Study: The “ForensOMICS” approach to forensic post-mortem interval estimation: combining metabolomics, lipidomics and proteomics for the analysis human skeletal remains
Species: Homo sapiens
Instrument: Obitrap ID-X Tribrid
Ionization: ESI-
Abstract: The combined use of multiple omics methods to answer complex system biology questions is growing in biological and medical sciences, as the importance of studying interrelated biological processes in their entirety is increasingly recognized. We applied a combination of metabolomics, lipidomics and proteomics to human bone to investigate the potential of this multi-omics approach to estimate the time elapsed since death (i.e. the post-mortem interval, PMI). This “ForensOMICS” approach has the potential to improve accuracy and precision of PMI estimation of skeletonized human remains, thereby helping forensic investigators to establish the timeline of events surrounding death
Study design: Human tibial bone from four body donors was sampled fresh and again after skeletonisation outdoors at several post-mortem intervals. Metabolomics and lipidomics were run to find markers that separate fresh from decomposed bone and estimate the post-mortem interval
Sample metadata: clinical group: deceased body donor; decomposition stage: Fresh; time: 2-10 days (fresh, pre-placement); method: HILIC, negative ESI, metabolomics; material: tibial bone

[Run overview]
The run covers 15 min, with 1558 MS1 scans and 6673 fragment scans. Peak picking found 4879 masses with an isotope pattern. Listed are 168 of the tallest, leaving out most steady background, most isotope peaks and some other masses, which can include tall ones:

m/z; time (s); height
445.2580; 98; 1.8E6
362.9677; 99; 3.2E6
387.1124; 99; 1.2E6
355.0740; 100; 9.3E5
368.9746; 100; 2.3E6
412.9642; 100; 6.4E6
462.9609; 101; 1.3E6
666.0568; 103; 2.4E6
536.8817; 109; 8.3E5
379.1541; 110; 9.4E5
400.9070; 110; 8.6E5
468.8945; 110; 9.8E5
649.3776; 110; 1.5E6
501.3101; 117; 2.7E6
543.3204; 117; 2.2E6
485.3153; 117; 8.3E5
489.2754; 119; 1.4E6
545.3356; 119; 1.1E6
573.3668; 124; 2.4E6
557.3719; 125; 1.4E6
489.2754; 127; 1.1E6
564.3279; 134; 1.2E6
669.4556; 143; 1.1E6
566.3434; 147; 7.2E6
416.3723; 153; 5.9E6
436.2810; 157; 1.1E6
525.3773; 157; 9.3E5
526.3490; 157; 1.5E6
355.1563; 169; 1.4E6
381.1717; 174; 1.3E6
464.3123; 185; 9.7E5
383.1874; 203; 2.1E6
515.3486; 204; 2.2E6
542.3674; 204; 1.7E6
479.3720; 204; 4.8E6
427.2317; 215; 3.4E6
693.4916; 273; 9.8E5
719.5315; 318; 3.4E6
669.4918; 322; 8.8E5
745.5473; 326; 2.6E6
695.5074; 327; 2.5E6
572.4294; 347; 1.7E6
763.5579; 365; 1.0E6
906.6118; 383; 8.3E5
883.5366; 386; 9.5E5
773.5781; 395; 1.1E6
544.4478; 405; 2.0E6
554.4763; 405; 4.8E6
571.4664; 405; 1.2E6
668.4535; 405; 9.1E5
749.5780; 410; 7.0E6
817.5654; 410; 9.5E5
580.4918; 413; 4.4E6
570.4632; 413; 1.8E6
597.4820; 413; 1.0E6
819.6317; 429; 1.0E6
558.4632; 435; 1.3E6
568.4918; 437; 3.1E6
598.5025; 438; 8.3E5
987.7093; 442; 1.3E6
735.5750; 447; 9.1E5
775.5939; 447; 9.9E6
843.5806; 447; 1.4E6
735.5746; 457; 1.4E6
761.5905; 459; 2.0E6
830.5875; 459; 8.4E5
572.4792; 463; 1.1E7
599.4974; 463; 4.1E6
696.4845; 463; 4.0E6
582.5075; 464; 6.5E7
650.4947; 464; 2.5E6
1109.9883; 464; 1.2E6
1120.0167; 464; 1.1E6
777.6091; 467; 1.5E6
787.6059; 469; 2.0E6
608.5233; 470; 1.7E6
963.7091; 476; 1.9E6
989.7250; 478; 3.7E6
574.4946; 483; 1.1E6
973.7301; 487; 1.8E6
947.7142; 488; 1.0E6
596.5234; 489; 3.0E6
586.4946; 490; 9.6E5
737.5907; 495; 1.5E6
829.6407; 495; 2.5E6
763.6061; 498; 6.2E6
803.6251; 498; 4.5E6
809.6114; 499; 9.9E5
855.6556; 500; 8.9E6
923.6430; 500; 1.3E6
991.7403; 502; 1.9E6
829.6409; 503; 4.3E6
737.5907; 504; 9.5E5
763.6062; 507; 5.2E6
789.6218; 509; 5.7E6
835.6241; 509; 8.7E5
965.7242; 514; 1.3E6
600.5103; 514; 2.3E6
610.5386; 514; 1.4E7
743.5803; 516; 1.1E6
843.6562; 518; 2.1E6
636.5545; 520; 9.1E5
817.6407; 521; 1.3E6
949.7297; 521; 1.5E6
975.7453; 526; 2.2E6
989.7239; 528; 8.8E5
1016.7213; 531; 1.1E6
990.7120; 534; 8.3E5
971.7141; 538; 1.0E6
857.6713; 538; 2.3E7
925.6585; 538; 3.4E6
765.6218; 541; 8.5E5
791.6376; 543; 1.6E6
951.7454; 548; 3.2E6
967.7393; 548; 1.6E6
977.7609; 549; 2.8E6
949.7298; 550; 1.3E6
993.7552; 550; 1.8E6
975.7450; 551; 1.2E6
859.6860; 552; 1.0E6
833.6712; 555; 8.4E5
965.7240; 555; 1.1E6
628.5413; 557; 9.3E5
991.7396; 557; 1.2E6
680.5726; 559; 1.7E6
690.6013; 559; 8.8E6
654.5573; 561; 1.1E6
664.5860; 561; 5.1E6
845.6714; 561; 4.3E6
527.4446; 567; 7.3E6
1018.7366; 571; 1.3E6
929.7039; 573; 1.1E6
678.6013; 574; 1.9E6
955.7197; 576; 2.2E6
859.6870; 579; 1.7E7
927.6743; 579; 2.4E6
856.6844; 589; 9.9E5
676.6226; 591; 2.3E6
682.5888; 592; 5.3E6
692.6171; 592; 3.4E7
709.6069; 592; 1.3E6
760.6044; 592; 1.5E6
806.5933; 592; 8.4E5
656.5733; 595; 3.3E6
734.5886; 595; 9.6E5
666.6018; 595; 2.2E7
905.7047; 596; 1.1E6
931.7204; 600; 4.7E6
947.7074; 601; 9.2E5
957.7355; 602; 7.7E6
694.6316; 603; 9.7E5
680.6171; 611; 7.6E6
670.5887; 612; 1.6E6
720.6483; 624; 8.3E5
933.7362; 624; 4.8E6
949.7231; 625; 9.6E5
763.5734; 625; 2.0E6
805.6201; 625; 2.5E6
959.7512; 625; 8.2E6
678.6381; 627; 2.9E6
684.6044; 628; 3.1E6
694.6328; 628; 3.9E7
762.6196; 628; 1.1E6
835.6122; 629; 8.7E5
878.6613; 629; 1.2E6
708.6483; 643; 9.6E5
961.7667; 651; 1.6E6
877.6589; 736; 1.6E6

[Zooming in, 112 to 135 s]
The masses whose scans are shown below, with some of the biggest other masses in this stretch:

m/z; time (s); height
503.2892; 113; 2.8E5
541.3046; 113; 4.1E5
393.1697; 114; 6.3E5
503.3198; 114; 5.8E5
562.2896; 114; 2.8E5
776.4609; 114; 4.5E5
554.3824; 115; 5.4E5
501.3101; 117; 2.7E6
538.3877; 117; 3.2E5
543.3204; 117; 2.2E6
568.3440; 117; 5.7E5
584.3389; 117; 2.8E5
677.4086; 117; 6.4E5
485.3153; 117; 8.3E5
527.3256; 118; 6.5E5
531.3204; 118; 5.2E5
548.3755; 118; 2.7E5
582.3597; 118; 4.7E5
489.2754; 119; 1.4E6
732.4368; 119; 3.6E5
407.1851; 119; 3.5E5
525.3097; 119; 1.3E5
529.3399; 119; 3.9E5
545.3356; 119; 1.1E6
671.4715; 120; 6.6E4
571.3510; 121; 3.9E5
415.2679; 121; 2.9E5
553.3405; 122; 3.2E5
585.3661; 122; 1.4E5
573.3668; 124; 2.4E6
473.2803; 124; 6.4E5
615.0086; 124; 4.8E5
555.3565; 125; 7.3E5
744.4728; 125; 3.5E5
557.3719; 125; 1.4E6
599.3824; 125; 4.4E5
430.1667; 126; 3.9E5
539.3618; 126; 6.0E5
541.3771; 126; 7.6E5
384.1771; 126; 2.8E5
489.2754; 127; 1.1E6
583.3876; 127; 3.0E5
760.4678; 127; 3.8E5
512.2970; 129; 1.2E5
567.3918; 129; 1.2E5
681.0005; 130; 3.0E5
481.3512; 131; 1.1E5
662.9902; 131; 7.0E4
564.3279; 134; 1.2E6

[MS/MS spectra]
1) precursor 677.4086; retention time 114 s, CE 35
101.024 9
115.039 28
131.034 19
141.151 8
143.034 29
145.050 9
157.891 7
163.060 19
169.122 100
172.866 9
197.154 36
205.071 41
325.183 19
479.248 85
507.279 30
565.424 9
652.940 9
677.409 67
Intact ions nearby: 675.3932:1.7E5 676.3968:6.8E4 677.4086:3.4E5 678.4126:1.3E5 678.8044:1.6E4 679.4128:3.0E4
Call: The ion is C34H61O13-. (p = 0.99). Likely class: Fatty Acyls.
Annotated peaks: 677.409 C34H61O13- (precursor) | 507.279 C24H43O11- loss of C10H18O2 | 479.248 C22H39O11- loss of C12H22O2 | 325.183 C14H29O8- | 205.071 C8H13O6- | 197.154 C12H21O2- | 169.122 C10H17O2- | 163.060 C6H11O5- | 145.050 C6H9O4- | 143.034 C6H7O4- | 131.034 C5H7O4- | 115.039 C5H7O3- | 101.024 C4H5O3-

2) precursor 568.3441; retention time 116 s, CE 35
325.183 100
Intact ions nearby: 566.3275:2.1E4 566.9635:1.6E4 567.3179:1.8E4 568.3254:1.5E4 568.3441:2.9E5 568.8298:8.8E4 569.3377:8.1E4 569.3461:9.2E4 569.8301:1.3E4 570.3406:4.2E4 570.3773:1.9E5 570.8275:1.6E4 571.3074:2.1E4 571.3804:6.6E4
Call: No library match. Ranked ion formulas (unconfirmed): C34H50NO4S-, score 0.23.

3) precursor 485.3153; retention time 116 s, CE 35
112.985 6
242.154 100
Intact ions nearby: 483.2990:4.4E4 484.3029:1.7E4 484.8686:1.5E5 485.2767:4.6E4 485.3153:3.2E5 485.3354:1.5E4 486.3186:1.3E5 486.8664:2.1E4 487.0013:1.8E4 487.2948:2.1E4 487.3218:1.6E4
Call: Ion formula probably C26H45O8-. Another ion of the same compound would help confirm this. (p = 0.56)

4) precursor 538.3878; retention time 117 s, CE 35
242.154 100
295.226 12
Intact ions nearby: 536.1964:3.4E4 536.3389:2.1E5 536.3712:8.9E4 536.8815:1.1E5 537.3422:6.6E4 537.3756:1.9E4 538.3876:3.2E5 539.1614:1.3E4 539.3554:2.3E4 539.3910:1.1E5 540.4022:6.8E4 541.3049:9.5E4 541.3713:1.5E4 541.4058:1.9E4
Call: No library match. Ranked ion formulas (unconfirmed): C27H57NO7P-, score 0.79.

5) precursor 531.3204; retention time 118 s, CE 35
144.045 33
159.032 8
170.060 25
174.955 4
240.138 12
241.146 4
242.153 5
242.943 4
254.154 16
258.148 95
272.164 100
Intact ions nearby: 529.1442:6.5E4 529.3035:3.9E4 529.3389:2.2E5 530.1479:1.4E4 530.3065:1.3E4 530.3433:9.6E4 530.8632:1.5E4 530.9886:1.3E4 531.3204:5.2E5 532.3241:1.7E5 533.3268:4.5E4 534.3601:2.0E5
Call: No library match. Ranked ion formulas (unconfirmed): C33H43N2O4-, score 0.20.

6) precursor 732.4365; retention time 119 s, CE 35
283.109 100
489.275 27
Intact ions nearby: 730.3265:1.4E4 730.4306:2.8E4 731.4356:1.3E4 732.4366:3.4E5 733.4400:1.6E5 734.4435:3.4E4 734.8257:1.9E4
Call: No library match. Ranked ion formulas (unconfirmed): C44H63NO6P-, score 0.09.

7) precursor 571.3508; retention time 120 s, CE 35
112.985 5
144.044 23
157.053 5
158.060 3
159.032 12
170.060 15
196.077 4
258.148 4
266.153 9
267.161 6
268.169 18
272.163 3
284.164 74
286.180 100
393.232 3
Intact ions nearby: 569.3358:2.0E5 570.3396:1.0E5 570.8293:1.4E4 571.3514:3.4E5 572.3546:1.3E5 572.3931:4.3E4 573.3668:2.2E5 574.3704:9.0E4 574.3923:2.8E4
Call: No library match. Ranked ion formulas (unconfirmed): C29H52N2O7P-, score 0.16.

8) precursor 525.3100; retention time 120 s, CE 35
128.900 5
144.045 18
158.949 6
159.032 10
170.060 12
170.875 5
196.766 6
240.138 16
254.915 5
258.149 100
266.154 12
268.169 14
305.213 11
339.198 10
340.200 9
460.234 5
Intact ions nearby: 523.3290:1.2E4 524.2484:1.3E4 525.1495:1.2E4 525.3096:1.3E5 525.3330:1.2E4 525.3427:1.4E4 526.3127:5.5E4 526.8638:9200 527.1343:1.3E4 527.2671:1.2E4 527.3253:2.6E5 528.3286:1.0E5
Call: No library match. Ranked ion formulas (unconfirmed): C34H41N2O3-, score 0.13.

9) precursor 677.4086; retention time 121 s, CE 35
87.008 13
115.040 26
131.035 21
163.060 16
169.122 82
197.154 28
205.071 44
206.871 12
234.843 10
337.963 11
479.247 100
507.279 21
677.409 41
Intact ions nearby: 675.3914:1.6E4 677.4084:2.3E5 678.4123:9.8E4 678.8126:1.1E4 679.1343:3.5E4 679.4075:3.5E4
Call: The ion is C34H61O13-. (p = 0.99). Likely class: Fatty Acyls.
Annotated peaks: 677.409 C34H61O13- (precursor) | 507.279 C24H43O11- loss of C10H18O2 | 479.247 C22H39O11- loss of C12H22O2 | 205.071 C8H13O6- | 197.154 C12H21O2- | 169.122 C10H17O2- | 163.060 C6H11O5- | 131.035 C5H7O4- | 115.040 C5H7O3- | 87.008 C3H3O3-

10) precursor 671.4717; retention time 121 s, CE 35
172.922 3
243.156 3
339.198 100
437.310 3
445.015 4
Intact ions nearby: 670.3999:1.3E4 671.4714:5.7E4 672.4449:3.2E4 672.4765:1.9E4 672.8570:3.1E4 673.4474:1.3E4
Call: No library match. No confident formula.

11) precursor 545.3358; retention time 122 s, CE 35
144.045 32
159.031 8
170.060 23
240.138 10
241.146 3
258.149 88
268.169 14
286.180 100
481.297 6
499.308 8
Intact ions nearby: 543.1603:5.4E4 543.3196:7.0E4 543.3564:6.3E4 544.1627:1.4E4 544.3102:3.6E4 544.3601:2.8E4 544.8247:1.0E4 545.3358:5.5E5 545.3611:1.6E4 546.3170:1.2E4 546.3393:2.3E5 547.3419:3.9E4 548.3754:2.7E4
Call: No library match. Ranked ion formulas (unconfirmed): C27H50N2O7P-, score 0.14.

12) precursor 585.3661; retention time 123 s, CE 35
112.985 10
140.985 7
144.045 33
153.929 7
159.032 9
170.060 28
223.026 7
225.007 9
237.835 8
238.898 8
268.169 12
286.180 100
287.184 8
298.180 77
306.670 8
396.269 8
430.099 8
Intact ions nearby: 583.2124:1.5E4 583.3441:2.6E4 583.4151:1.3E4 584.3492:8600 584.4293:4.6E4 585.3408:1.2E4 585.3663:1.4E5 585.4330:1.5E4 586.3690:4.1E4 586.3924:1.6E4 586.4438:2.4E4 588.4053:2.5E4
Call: Ion formula probably C31H53O10-. Another ion of the same compound would help confirm this. (p = 0.71).
Annotated peaks: 223.026 C10H7O6-

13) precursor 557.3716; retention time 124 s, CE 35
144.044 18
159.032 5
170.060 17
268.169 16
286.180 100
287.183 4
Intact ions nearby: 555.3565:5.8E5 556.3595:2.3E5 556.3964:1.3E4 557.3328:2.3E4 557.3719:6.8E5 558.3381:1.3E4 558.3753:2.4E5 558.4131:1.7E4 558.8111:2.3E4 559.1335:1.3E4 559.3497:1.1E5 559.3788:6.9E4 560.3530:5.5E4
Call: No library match. Ranked ion formulas (unconfirmed): C29H54N2O6P-, score 0.14.

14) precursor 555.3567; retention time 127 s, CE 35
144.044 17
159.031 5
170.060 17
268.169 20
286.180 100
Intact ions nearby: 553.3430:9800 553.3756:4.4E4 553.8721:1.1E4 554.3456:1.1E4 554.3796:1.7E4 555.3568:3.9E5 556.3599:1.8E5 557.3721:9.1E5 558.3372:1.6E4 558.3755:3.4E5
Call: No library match. Ranked ion formulas (unconfirmed): C36H47N2O3-, score 0.22; C28H51N4O5S-, score 0.08.

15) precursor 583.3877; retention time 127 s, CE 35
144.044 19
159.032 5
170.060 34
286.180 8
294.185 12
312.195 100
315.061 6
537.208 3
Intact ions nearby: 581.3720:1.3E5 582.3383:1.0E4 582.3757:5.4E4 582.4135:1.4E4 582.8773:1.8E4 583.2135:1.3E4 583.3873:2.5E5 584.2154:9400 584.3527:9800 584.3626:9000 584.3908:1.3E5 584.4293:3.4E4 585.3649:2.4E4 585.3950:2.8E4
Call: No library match. Ranked ion formulas (unconfirmed): C31H56N2O6P-, score 0.09.

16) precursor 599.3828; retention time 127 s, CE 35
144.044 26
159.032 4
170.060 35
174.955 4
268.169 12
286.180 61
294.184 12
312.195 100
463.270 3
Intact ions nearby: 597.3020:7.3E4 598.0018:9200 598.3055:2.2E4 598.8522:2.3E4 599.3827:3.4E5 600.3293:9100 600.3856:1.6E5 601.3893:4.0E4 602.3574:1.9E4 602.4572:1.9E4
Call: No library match. Ranked ion formulas (unconfirmed): C31H56N2O7P-, score 0.12.

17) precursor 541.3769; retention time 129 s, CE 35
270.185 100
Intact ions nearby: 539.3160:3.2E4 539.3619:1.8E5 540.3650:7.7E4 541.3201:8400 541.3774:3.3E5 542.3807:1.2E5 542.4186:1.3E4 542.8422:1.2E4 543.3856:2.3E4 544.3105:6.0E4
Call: The ion is C30H53O8-. A better scan would help confirm this. (p = 0.94)

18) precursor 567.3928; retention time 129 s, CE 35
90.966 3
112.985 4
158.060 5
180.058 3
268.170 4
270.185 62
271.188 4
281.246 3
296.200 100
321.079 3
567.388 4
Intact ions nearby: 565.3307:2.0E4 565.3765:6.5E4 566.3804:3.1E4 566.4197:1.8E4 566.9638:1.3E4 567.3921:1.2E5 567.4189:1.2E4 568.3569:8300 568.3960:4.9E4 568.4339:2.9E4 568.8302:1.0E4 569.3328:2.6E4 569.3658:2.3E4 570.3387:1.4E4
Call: The ion is C32H55O8-. A better scan would help confirm this. (p = 0.96)

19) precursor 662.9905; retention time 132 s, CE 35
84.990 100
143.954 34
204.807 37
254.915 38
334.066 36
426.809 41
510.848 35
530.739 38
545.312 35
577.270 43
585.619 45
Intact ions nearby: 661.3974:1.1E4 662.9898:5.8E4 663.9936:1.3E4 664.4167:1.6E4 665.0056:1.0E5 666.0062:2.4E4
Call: Reads as inorganic or metal-containing ion. (p = 0.65)

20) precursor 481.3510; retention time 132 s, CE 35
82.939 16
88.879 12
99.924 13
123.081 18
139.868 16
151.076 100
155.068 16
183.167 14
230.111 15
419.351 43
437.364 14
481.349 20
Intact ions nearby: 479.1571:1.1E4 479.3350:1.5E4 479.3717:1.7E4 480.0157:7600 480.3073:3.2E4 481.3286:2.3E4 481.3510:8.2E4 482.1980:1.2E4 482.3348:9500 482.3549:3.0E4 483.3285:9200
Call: The ion is C28H49O6-. (p = 0.95).
Annotated peaks: 481.349 C28H49O6- (precursor) | 437.364 C27H49O4- loss of CO2 | 419.351 C27H47O3- loss of CH2O3 | 151.076 C9H11O2- | 123.081 C8H11O-

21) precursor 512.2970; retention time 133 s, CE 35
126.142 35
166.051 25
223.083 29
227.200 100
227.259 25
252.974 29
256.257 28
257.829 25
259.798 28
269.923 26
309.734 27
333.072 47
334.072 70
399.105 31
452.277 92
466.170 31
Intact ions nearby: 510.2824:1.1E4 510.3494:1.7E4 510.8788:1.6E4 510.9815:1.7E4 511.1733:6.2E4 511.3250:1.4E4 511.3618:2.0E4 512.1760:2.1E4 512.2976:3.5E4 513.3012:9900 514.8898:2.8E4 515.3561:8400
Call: [M+HCOO]- of LPC 14:0, C22H46NO7P (rule-based lipid annotation). Branching and the place of the chain on the backbone are not determined.
Annotated peaks: 452.277 C21H43NO7P- loss of C2H4O2 | 227.200 C14H27O2- | 166.051 C8H8NO3-

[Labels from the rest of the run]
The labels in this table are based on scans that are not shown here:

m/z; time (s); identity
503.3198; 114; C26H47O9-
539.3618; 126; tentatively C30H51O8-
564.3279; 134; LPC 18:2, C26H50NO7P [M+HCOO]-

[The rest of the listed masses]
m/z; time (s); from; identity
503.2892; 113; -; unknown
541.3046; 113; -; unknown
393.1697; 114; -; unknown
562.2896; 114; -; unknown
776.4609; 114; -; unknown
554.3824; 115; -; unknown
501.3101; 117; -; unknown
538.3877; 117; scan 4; unknown
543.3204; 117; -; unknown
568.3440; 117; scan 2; unknown
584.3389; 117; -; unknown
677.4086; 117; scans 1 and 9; C34H61O13-
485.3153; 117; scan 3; tentatively C26H45O8-
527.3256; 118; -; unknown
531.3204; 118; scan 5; unknown
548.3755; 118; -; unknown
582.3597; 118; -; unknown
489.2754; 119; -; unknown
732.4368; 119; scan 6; unknown
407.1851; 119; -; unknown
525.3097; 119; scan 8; unknown
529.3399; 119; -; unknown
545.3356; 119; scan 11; unknown
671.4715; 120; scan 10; unknown
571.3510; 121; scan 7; unknown
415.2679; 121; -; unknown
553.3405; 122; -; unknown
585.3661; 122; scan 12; tentatively C31H53O10-
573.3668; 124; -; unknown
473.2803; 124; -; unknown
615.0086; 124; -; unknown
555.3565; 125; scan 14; unknown
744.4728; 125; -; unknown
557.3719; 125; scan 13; unknown
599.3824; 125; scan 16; unknown
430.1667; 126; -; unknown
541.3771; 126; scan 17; probably C30H53O8-
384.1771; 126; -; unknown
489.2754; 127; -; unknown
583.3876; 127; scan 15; unknown
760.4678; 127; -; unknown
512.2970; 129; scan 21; LPC 14:0, C22H46NO7P [M+HCOO]-
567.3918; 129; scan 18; probably C32H55O8-
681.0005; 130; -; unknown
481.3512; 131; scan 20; C28H49O6-
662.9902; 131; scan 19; probably an inorganic or metal-containing ion